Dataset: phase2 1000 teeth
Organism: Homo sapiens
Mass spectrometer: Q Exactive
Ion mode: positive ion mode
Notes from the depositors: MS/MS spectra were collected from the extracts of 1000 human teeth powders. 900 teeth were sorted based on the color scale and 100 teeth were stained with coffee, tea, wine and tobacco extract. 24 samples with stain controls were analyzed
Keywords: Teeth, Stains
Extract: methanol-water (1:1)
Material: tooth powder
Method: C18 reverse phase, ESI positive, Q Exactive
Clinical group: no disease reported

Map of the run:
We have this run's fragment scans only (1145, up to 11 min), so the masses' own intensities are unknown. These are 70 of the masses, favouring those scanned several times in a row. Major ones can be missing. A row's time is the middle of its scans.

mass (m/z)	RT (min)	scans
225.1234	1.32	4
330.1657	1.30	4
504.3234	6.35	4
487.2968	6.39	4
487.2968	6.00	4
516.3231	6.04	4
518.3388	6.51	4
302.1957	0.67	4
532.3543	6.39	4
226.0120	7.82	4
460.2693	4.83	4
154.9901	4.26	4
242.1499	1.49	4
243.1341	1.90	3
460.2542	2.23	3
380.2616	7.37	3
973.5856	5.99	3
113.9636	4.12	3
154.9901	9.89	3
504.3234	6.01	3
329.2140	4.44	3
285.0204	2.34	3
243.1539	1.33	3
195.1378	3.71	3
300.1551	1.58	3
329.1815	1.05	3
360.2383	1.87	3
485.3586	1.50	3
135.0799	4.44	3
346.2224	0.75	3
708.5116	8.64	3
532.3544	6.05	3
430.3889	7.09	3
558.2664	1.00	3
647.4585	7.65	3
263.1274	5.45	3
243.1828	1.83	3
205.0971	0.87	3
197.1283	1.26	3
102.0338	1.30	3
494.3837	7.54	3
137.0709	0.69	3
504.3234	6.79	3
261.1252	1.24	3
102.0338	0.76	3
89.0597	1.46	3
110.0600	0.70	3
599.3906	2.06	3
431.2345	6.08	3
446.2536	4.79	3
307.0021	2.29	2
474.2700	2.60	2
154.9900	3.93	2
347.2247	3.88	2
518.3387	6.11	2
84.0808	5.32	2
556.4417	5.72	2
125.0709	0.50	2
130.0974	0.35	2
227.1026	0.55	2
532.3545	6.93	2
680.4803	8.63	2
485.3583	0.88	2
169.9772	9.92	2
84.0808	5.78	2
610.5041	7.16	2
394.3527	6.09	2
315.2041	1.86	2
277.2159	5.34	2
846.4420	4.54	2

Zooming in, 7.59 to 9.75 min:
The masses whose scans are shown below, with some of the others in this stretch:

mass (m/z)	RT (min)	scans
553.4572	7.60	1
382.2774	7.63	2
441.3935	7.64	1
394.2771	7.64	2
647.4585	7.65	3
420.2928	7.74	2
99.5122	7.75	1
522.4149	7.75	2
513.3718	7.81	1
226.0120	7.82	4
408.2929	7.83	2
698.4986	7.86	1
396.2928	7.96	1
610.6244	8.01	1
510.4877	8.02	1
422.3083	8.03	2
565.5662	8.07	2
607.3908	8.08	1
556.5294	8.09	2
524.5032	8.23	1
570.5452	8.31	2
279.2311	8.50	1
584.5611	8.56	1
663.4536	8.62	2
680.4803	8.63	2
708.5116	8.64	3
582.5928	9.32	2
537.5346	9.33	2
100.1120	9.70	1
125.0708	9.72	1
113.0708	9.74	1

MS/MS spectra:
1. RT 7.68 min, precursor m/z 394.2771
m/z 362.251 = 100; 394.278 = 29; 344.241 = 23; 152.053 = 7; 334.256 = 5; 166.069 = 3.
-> C23H40NO2S+ fits the precursor's mass; [M+H]+ of C23H39NO2S. Structure not assigned.
Peaks:
- 152.053 C8H10NS+
- 334.256 C21H36NS+ (loss of C2H4O2)
- 344.241 C22H34NS+
- 362.251 C22H36NOS+ (loss of CH4O)
- 394.278 precursor

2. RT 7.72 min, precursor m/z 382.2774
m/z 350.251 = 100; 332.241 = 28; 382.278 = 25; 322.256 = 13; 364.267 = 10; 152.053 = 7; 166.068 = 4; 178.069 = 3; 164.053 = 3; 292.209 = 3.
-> Ion C22H40NO2S+, likely [M+H]+ of C22H39NO2S; structure open.
Peaks:
- 152.053 C8H10NS+
- 322.256 C20H36NS+ (loss of C2H4O2)
- 332.241 C21H34NS+
- 350.251 C21H36NOS+ (loss of CH4O)
- 364.267 C22H38NOS+ (loss of H2O)
- 382.278 precursor

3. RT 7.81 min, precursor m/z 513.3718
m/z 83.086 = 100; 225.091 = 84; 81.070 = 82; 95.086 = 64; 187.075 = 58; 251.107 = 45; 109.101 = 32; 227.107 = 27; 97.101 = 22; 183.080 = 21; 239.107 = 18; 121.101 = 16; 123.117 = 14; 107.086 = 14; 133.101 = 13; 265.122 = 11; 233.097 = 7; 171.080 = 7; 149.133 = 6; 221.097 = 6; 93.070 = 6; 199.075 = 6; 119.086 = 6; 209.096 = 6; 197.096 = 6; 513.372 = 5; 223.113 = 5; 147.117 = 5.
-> [M+H]+ of C36H48O2; a weak lead is CC(C)=CCCC(C)=CCCC(C)=CCCC(C)=CCCC(C)=CCC1=C(C)C(=O)c2ccccc2C1=O or something close to it. Likely class: Prenol lipids.
Chance of each structure for C36H48O2 [M+H]+:
- 43% CC(C)=CCCC(C)=CCCC(C)=CCCC(C)=CCCC(C)=CCC1=C(C)C(=O)c2ccccc2C1=O
- 57% something else
Peaks:
- 81.070 C6H9+
- 83.086 C6H11+
- 93.070 C7H9+
- 95.086 C7H11+
- 97.101 C7H13+
- 107.086 C8H11+
- 109.101 C8H13+
- 119.086 C9H11+
- 121.101 C9H13+
- 123.117 C9H15+
- 133.101 C10H13+
- 147.117 C11H15+
- 149.133 C11H17+
- 171.080 C12H11O+
- 183.080 C13H11O+
- 187.075 C12H11O2+
- 197.096 C14H13O+
- 199.075 C13H11O2+
- 209.096 C15H13O+
- 221.097 C16H13O+
- 225.091 C15H13O2+
- 227.107 C15H15O2+
- 239.107 C16H15O2+
- 251.107 C17H15O2+
- 265.122 C18H17O2+
- 513.372 precursor

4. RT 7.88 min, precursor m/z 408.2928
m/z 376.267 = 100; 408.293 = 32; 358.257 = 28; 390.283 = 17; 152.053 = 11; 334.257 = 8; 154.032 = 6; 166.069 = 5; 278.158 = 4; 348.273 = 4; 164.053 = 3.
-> Level 4: C24H41NO2S | [M+H]+.
Peaks:
- 152.053 C8H10NS+
- 154.032 C7H8NOS+
- 166.069 C9H12NS+
- 334.257 C21H36NS+ (loss of C3H6O2)
- 358.257 C23H36NS+
- 376.267 C23H38NOS+ (loss of CH4O)
- 390.283 C24H40NOS+ (loss of H2O)
- 408.293 precursor

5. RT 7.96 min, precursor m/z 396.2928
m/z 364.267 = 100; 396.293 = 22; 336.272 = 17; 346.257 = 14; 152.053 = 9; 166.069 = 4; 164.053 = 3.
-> Ion C23H42NO2S+, likely [M+H]+ of C23H41NO2S; structure open.
Peaks:
- 152.053 C8H10NS+
- 166.069 C9H12NS+
- 336.272 C21H38NS+ (loss of C2H4O2)
- 346.257 C22H36NS+
- 364.267 C22H38NOS+ (loss of CH4O)
- 396.293 precursor

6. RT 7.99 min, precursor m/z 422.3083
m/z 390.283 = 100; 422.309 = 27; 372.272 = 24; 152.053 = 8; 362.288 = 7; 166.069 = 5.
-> Tentative composition C25H44NO2S+.
Peaks:
- 152.053 C8H10NS+
- 166.069 C9H12NS+
- 362.288 C23H40NS+ (loss of C2H4O2)
- 372.272 C24H38NS+
- 390.283 C24H40NOS+ (loss of CH4O)
- 422.309 precursor

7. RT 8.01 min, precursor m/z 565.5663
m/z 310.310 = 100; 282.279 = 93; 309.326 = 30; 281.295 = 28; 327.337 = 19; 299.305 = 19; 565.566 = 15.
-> Ion formula C36H73N2O2+; adduct and structure open. Likely class: Fatty Acyls.
Peaks:
- 281.295 C18H37N2+
- 282.279 C18H36NO+
- 299.305 C18H39N2O+
- 309.326 C20H41N2+
- 310.310 C20H40NO+
- 327.337 C20H43N2O+
- 565.566 precursor

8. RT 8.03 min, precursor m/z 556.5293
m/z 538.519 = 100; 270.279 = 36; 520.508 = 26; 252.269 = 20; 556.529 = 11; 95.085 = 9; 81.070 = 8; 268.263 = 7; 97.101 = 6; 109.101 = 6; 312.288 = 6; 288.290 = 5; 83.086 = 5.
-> Ion C34H70NO4+, likely [M+H]+ of C34H69NO4; structure open.
Peaks:
- 81.070 C6H9+
- 83.086 C6H11+
- 95.085 C7H11+
- 97.101 C7H13+
- 109.101 C8H13+
- 252.269 C17H34N+
- 268.263 C17H34NO+
- 270.279 C17H36NO+
- 288.290 C17H38NO2+
- 312.288 C19H38NO2+
- 520.508 C34H66NO2+ (loss of 2 H2O)
- 538.519 C34H68NO3+ (loss of H2O)
- 556.529 precursor

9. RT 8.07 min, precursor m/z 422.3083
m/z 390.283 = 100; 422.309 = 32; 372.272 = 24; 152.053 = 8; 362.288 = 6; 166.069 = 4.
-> Tentative composition C25H44NO2S+.
Peaks:
- 152.053 C8H10NS+
- 166.069 C9H12NS+
- 362.288 C23H40NS+ (loss of C2H4O2)
- 372.272 C24H38NS+
- 390.283 C24H40NOS+ (loss of CH4O)
- 422.309 precursor

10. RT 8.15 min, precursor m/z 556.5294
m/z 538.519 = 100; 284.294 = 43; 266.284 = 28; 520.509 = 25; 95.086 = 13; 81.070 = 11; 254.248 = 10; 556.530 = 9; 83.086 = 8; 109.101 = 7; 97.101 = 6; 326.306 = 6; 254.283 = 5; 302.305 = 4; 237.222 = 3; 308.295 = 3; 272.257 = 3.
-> Lipid Cer 34:0;O3 (C34H69NO4, [M+H]+); chains and positions are not fixed.
Peaks:
- 81.070 C6H9+
- 83.086 C6H11+
- 95.086 C7H11+
- 97.101 C7H13+
- 109.101 C8H13+
- 254.248 C16H32NO+
- 254.283 C17H36N+
- 266.284 C18H36N+
- 284.294 C18H38NO+
- 302.305 C18H40NO2+
- 326.306 C20H40NO2+
- 520.509 C34H66NO2+ (loss of 2 H2O)
- 538.519 C34H68NO3+ (loss of H2O)
- 556.530 precursor

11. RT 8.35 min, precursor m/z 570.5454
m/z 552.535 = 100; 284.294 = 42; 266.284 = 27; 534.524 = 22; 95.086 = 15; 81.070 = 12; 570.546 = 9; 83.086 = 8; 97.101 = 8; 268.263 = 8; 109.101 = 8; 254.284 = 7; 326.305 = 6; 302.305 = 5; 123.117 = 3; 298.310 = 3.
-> Ion C35H72NO4+, likely [M+H]+ of C35H71NO4; structure open. Likely class: Sphingolipids.
Peaks:
- 81.070 C6H9+
- 83.086 C6H11+
- 95.086 C7H11+
- 97.101 C7H13+
- 109.101 C8H13+
- 254.284 C17H36N+
- 266.284 C18H36N+
- 268.263 C17H34NO+
- 284.294 C18H38NO+
- 302.305 C18H40NO2+
- 326.305 C20H40NO2+
- 534.524 C35H68NO2+ (loss of 2 H2O)
- 552.535 C35H70NO3+ (loss of H2O)
- 570.546 precursor

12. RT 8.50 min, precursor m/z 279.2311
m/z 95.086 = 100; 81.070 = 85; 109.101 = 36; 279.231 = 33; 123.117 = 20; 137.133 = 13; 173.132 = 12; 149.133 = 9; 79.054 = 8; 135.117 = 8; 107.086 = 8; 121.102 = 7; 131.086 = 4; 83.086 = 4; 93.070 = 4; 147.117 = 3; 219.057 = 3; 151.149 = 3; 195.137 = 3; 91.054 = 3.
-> Level 3: C18H30O2 | [M+H]+ | FA 18:3 or isomer. Double-bond position and branching are not determined. Class: fatty acid.
Peaks:
- 79.054 C6H7+
- 81.070 C6H9+
- 83.086 C6H11+
- 91.054 C7H7+
- 93.070 C7H9+
- 95.086 C7H11+
- 107.086 C8H11+
- 109.101 C8H13+
- 121.102 C9H13+
- 123.117 C9H15+
- 131.086 C10H11+
- 135.117 C10H15+
- 137.133 C10H17+
- 147.117 C11H15+
- 149.133 C11H17+
- 151.149 C11H19+
- 195.137 C12H19O2+ (loss of C6H12)
- 279.231 precursor

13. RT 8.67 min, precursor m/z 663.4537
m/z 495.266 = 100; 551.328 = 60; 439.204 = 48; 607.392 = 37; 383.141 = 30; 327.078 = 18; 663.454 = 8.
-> Tris(2,4-di-tert-butylphenyl)phosphate, C42H63O4P, [M+H]+, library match (level 2). SMILES CC(C)(C)c1ccc(OP(=O)(Oc2ccc(C(C)(C)C)cc2C(C)(C)C)Oc2ccc(C(C)(C)C)cc2C(C)(C)C)c(C(C)(C)C)c1. Class: Organic acids and derivatives > Organic phosphoric acids and derivatives.
Peaks:
- 383.141 C22H24O4P+
- 439.204 C26H32O4P+
- 495.266 C30H40O4P+
- 551.328 C34H48O4P+
- 607.392 C38H56O4P+ (loss of C4H8)
- 663.454 precursor

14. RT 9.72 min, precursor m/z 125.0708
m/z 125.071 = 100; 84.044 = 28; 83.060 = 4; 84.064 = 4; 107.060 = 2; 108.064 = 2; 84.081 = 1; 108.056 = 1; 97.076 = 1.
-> Ion formula C6H9N2O+; adduct and structure open.
Peaks:
- 83.060 C4H7N2+ (loss of C2H2O)
- 84.044 C4H6NO+ (loss of C2H3N)
- 107.060 C6H7N2+ (loss of H2O)
- 125.071 precursor

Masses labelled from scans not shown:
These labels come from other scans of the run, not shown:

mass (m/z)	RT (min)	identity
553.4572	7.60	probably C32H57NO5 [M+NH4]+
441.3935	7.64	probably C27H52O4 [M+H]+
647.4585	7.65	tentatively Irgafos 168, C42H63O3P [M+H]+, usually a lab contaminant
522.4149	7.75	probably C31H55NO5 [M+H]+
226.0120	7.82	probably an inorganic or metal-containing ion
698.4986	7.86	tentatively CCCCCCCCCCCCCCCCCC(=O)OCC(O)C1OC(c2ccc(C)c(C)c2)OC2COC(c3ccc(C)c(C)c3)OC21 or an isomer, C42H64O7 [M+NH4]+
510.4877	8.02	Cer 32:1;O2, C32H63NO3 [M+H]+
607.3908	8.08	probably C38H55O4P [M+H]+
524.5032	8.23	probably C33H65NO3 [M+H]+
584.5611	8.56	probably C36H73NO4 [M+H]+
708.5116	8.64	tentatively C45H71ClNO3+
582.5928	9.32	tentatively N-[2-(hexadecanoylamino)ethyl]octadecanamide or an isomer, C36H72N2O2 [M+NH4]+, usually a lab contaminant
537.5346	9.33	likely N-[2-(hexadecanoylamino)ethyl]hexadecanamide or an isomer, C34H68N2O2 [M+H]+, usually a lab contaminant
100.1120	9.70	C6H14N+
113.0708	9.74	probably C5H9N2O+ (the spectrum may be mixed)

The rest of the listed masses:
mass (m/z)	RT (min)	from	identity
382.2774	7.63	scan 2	probably C22H39NO2S [M+H]+
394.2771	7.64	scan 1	probably C23H39NO2S [M+H]+
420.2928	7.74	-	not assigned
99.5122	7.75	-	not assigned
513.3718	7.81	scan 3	tentatively CC(C)=CCCC(C)=CCCC(C)=CCCC(C)=CCCC(C)=CCC1=C(C)C(=O)c2ccccc2C1=O or an isomer, C36H48O2 [M+H]+
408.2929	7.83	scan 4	probably C24H41NO2S [M+H]+
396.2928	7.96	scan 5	probably C23H41NO2S [M+H]+
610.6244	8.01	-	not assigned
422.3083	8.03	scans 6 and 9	tentatively C25H44NO2S+
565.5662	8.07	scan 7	C36H73N2O2+
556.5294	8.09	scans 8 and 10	Cer 34:0;O3, C34H69NO4 [M+H]+
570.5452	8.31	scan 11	probably C35H71NO4 [M+H]+
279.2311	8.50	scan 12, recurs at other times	tentatively FA 18:3 or an isomer, C18H30O2 [M+H]+ (perhaps background, or a peak's tail)
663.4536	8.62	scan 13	putatively Tris(2,4-di-tert-butylphenyl)phosphate, C42H63O4P [M+H]+, usually a lab contaminant
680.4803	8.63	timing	probably [M+NH4]+ of the molecule that gives 663.4536 (putatively Tris(2,4-di-tert-butylphenyl)phosphate), usually a lab contaminant
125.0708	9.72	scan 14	C6H9N2O+

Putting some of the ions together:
- At 8.62 min, 2 masses probably come from one molecule, putatively Tris(2,4-di-tert-butylphenyl)phosphate (C42H63O4P), usually a lab contaminant: 663.4536 [M+H]+ and 680.4803 [M+NH4]+.